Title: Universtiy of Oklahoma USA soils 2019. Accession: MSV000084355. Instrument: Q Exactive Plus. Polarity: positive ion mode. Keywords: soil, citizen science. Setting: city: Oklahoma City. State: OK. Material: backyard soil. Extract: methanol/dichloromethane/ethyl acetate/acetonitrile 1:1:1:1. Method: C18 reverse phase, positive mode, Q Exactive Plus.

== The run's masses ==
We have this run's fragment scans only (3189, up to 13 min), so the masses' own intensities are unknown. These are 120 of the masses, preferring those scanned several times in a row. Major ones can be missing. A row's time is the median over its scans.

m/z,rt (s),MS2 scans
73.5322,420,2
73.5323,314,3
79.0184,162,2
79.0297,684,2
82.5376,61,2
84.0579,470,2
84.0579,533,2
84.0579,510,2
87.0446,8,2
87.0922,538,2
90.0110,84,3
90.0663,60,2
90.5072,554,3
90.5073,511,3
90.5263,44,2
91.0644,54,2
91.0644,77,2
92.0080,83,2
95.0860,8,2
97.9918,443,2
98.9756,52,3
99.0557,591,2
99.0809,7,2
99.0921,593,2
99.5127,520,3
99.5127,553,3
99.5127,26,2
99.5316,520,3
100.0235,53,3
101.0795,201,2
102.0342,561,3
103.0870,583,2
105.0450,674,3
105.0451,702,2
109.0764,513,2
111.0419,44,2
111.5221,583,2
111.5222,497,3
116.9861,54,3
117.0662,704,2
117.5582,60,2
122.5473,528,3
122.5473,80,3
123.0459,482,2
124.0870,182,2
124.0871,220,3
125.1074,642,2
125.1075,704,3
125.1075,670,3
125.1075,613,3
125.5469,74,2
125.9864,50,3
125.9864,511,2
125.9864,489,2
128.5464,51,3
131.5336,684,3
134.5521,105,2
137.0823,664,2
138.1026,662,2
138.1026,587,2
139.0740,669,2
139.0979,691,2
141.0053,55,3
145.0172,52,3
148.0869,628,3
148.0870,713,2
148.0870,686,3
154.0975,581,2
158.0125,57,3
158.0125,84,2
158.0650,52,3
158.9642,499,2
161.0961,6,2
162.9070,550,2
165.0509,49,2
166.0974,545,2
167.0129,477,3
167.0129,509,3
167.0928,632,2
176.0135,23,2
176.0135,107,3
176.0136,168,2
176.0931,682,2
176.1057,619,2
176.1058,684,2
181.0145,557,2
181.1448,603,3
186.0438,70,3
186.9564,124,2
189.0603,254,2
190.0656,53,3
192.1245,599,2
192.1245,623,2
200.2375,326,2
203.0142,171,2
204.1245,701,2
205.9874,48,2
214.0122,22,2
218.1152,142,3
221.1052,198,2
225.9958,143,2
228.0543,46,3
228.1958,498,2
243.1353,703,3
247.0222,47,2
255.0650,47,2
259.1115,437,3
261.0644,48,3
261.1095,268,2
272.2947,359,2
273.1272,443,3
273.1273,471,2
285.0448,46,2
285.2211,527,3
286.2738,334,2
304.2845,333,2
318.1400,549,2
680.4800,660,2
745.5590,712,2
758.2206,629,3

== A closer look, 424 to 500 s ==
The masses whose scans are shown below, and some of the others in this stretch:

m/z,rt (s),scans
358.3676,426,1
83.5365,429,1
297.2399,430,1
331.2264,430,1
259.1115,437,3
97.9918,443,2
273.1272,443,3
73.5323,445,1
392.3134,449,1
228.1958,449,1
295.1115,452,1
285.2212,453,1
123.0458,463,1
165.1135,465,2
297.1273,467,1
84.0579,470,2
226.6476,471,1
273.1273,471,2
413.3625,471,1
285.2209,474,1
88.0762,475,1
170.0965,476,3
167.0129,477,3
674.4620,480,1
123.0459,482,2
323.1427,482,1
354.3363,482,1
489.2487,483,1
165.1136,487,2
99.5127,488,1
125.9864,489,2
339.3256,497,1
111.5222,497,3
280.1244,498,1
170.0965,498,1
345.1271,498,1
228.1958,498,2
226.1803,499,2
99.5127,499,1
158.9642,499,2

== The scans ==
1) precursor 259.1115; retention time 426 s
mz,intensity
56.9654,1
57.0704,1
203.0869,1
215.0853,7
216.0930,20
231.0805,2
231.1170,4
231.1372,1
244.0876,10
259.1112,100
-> Tentative composition C19H15O+. Estimated probability 0.57.
Peaks:
259.1112 = C19H15O+ (precursor)
244.0876 = C18H12O+•
231.1170 = C18H15+ loss of CO
231.0805 = C17H11O+ loss of C2H4
216.0930 = C17H12+•
215.0853 = C17H11+ loss of C2H4O

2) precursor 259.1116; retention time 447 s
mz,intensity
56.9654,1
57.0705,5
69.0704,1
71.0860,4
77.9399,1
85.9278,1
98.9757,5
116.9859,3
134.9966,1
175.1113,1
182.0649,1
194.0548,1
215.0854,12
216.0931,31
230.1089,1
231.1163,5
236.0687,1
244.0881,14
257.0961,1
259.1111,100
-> Tentative composition C19H15O+. Estimated probability 0.57.
Peaks:
259.1111 = C19H15O+ (precursor)
244.0881 = C18H12O+•
231.1163 = C18H15+ loss of CO
216.0931 = C17H12+•
215.0854 = C17H11+ loss of C2H4O

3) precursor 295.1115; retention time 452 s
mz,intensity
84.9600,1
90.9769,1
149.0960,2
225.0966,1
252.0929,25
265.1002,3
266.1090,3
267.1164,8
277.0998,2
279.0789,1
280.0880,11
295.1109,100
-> Mass differences fit CO to 267.1164. Tentative formulas, best first: C14H19N2O3S+ 0.84. The first would be C14H18N2O3S as [M+H]+. Assuming C14H19N2O3S+: peaks explained: 279.0789 C13H15N2O3S+, 277.0998 C14H17N2O2S+, 267.1164 C13H19N2O2S+, 265.1002 C13H17N2O2S+, 149.0960 C10H13O+. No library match.

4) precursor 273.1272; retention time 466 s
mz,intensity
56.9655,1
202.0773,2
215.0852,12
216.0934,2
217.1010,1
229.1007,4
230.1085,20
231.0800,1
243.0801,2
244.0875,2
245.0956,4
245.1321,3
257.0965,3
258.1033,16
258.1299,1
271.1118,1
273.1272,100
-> Tentative composition C20H17O+. Estimated probability 0.81.
Peaks:
273.1272 = C20H17O+ (precursor)
258.1033 = C19H14O+•
257.0965 = C19H13O+ loss of CH4
245.1321 = C19H17+ loss of CO
245.0956 = C18H13O+ loss of C2H4
244.0875 = C18H12O+•
243.0801 = C18H11O+ loss of C2H6
230.1085 = C18H14+•
229.1007 = C18H13+ loss of C2H4O
217.1010 = C17H13+ loss of C3H4O
216.0934 = C17H12+•
215.0852 = C17H11+ loss of C3H6O
202.0773 = C16H10+•

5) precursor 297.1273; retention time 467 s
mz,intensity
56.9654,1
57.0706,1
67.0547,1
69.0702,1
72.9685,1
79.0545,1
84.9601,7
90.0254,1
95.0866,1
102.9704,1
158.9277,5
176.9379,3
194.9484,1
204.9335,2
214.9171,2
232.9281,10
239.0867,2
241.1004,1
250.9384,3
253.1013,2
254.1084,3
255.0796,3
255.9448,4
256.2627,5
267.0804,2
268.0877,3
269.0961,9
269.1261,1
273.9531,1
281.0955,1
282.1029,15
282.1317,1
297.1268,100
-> Mass differences fit C2H4 to 269.0961. Small ions: 95.0866 C7H11+, 57.0706 C4H9+. Formula: undetermined. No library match.

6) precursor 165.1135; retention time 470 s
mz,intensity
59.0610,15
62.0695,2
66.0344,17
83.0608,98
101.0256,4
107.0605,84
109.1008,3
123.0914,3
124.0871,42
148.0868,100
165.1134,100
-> The ion is C8H13N4+. Estimated probability 1.00.
Peaks:
165.1134 = C8H13N4+ (precursor)
148.0868 = C8H10N3+ loss of NH3
124.0871 = C6H10N3+ loss of C2H3N
107.0605 = C6H7N2+ loss of C2H6N2
83.0608 = C4H7N2+ loss of C4H6N2
66.0344 = C4H4N+ loss of C4H9N3
59.0610 = C2H7N2+

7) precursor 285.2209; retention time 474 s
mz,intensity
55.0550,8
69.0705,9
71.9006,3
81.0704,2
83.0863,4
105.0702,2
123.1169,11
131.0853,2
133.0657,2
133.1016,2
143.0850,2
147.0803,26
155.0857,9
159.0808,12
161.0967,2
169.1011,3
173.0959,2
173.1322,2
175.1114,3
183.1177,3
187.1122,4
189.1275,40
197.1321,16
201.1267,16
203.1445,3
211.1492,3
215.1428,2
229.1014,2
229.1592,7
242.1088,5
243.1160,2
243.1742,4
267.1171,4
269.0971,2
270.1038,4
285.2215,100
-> The ion is C20H29O+. Estimated probability 1.00.
Peaks:
285.2215 = C20H29O+ (precursor)
243.1742 = C17H23O+ loss of C3H6
229.1592 = C16H21O+ loss of C4H8
215.1428 = C15H19O+ loss of C5H10
211.1492 = C16H19+ loss of C4H10O
203.1445 = C14H19O+ loss of C6H10
201.1267 = C14H17O+ loss of C6H12
197.1321 = C15H17+ loss of C5H12O
189.1275 = C13H17O+ loss of C7H12
187.1122 = C13H15O+ loss of C7H14
183.1177 = C14H15+
175.1114 = C12H15O+
173.1322 = C13H17+
173.0959 = C12H13O+
169.1011 = C13H13+
161.0967 = C11H13O+
159.0808 = C11H11O+
155.0857 = C12H11+
147.0803 = C10H11O+
143.0850 = C11H11+
133.1016 = C10H13+
133.0657 = C9H9O+
131.0853 = C10H11+
123.1169 = C9H15+
105.0702 = C8H9+
83.0863 = C6H11+
81.0704 = C6H9+
69.0705 = C5H9+
55.0550 = C4H7+

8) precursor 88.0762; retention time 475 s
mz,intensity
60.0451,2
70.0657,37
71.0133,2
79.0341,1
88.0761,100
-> Likely formula C4H9NO ([M+H]+, ion C4H10NO+). Estimated probability 0.96.
Peaks:
88.0761 = C4H10NO+ (precursor)
70.0657 = C4H8N+ loss of H2O
60.0451 = C2H6NO+ loss of C2H4
Possible structures for C4H9NO [M+H]+ (probability):
2-(1-Aziridinyl)ethanol, OCCN1CC1 0.32
pyrrolidin-3-ol, OC1CCNC1 0.06
3-aminobutan-2-one, CC(=O)C(C)N 0.05
not listed 0.57

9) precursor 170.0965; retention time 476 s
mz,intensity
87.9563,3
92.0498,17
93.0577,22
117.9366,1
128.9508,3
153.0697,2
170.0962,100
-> The ion is C12H12N+. Estimated probability 1.00.
Peaks:
170.0962 = C12H12N+ (precursor)
153.0697 = C12H9+ loss of NH3
93.0577 = C6H7N+•
92.0498 = C6H6N+ loss of C6H6

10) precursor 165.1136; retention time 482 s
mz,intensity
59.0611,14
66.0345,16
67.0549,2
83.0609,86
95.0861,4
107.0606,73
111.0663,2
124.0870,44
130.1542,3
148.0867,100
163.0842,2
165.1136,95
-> The ion is C8H13N4+. Estimated probability 1.00.
Peaks:
165.1136 = C8H13N4+ (precursor)
148.0867 = C8H10N3+ loss of NH3
124.0870 = C6H10N3+ loss of C2H3N
107.0606 = C6H7N2+ loss of C2H6N2
83.0609 = C4H7N2+ loss of C4H6N2
66.0345 = C4H4N+ loss of C4H9N3
59.0611 = C2H7N2+

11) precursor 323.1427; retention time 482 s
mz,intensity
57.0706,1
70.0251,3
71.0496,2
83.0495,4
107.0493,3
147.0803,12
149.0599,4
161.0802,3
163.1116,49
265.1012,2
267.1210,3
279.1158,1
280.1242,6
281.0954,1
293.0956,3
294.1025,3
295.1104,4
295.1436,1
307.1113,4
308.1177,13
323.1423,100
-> Small ions: 83.0495 C5H7O+. Tentative formulas, best first: C16H23N2O3S+ 0.41. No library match.

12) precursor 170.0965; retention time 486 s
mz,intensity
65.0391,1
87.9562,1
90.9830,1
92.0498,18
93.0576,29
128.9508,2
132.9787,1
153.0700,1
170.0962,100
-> The ion is C12H12N+. Estimated probability 1.00.
Peaks:
170.0962 = C12H12N+ (precursor)
153.0700 = C12H9+ loss of NH3
93.0576 = C6H7N+•
92.0498 = C6H6N+ loss of C6H6

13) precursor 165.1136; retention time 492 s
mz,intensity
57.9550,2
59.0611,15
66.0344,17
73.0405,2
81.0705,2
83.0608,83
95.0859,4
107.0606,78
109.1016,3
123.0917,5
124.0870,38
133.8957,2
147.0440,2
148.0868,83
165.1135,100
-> The ion is C8H13N4+. Estimated probability 1.00.
Peaks:
165.1135 = C8H13N4+ (precursor)
148.0868 = C8H10N3+ loss of NH3
124.0870 = C6H10N3+ loss of C2H3N
123.0917 = C7H11N2+ loss of CH2N2
107.0606 = C6H7N2+ loss of C2H6N2
83.0608 = C4H7N2+ loss of C4H6N2
66.0344 = C4H4N+ loss of C4H9N3
59.0611 = C2H7N2+

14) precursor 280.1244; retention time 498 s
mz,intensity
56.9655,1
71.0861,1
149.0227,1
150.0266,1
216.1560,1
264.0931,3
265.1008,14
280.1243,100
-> Tentative composition C17H15FN3+. Estimated probability 0.51.
Peaks:
280.1243 = C17H15FN3+ (precursor)
265.1008 = C16H12FN3+•
264.0931 = C16H11FN3+ loss of CH4

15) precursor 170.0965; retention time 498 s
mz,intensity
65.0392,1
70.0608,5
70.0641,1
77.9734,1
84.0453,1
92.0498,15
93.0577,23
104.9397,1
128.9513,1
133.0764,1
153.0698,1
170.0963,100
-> The ion is C12H12N+. Estimated probability 1.00.
Peaks:
170.0963 = C12H12N+ (precursor)
153.0698 = C12H9+ loss of NH3
93.0577 = C6H7N+•
92.0498 = C6H6N+ loss of C6H6

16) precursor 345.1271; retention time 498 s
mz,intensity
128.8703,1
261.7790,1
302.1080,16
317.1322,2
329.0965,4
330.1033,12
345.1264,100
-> Mass differences fit CO to 317.1322. Tentative formulas, best first: C18H21N2O3S+ 0.51; C26H17O+ 0.47. The first would be C18H20N2O3S as [M+H]+. Assuming C18H21N2O3S+: assigned product ions: 329.0965 C17H17N2O3S+, 317.1322 C17H21N2O2S+. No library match.

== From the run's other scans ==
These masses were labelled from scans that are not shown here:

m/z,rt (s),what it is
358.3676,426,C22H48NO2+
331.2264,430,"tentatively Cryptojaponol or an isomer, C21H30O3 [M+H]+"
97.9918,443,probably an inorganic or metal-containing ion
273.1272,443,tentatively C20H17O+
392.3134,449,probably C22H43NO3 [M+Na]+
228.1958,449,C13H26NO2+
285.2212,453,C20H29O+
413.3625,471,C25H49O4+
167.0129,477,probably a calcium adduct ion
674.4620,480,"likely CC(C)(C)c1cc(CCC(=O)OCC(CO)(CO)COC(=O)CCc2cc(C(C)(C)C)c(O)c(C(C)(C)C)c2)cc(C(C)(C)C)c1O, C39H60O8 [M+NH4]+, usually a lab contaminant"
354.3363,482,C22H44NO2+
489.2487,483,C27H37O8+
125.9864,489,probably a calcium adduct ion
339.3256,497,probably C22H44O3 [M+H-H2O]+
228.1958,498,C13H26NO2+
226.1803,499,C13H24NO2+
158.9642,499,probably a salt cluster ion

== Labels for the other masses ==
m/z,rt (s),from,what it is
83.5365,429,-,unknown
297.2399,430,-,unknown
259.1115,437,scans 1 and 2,tentatively C19H15O+
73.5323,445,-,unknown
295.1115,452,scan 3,unknown
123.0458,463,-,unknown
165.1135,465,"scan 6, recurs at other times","C8H13N4+ (perhaps background, or a peak's tail)"
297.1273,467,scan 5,unknown
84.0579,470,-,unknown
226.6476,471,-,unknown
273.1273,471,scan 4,tentatively C20H17O+
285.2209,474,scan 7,C20H29O+
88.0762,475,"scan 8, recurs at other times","probably C4H9NO [M+H]+ (perhaps background, or a peak's tail)"
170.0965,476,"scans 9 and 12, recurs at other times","C12H12N+ (perhaps background, or a peak's tail)"
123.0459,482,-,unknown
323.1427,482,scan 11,unknown
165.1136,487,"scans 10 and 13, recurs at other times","C8H13N4+ (perhaps background, or a peak's tail)"
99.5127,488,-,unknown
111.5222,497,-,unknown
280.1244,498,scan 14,tentatively C17H15FN3+
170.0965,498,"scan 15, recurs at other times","C12H12N+ (perhaps background, or a peak's tail)"
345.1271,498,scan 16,unknown
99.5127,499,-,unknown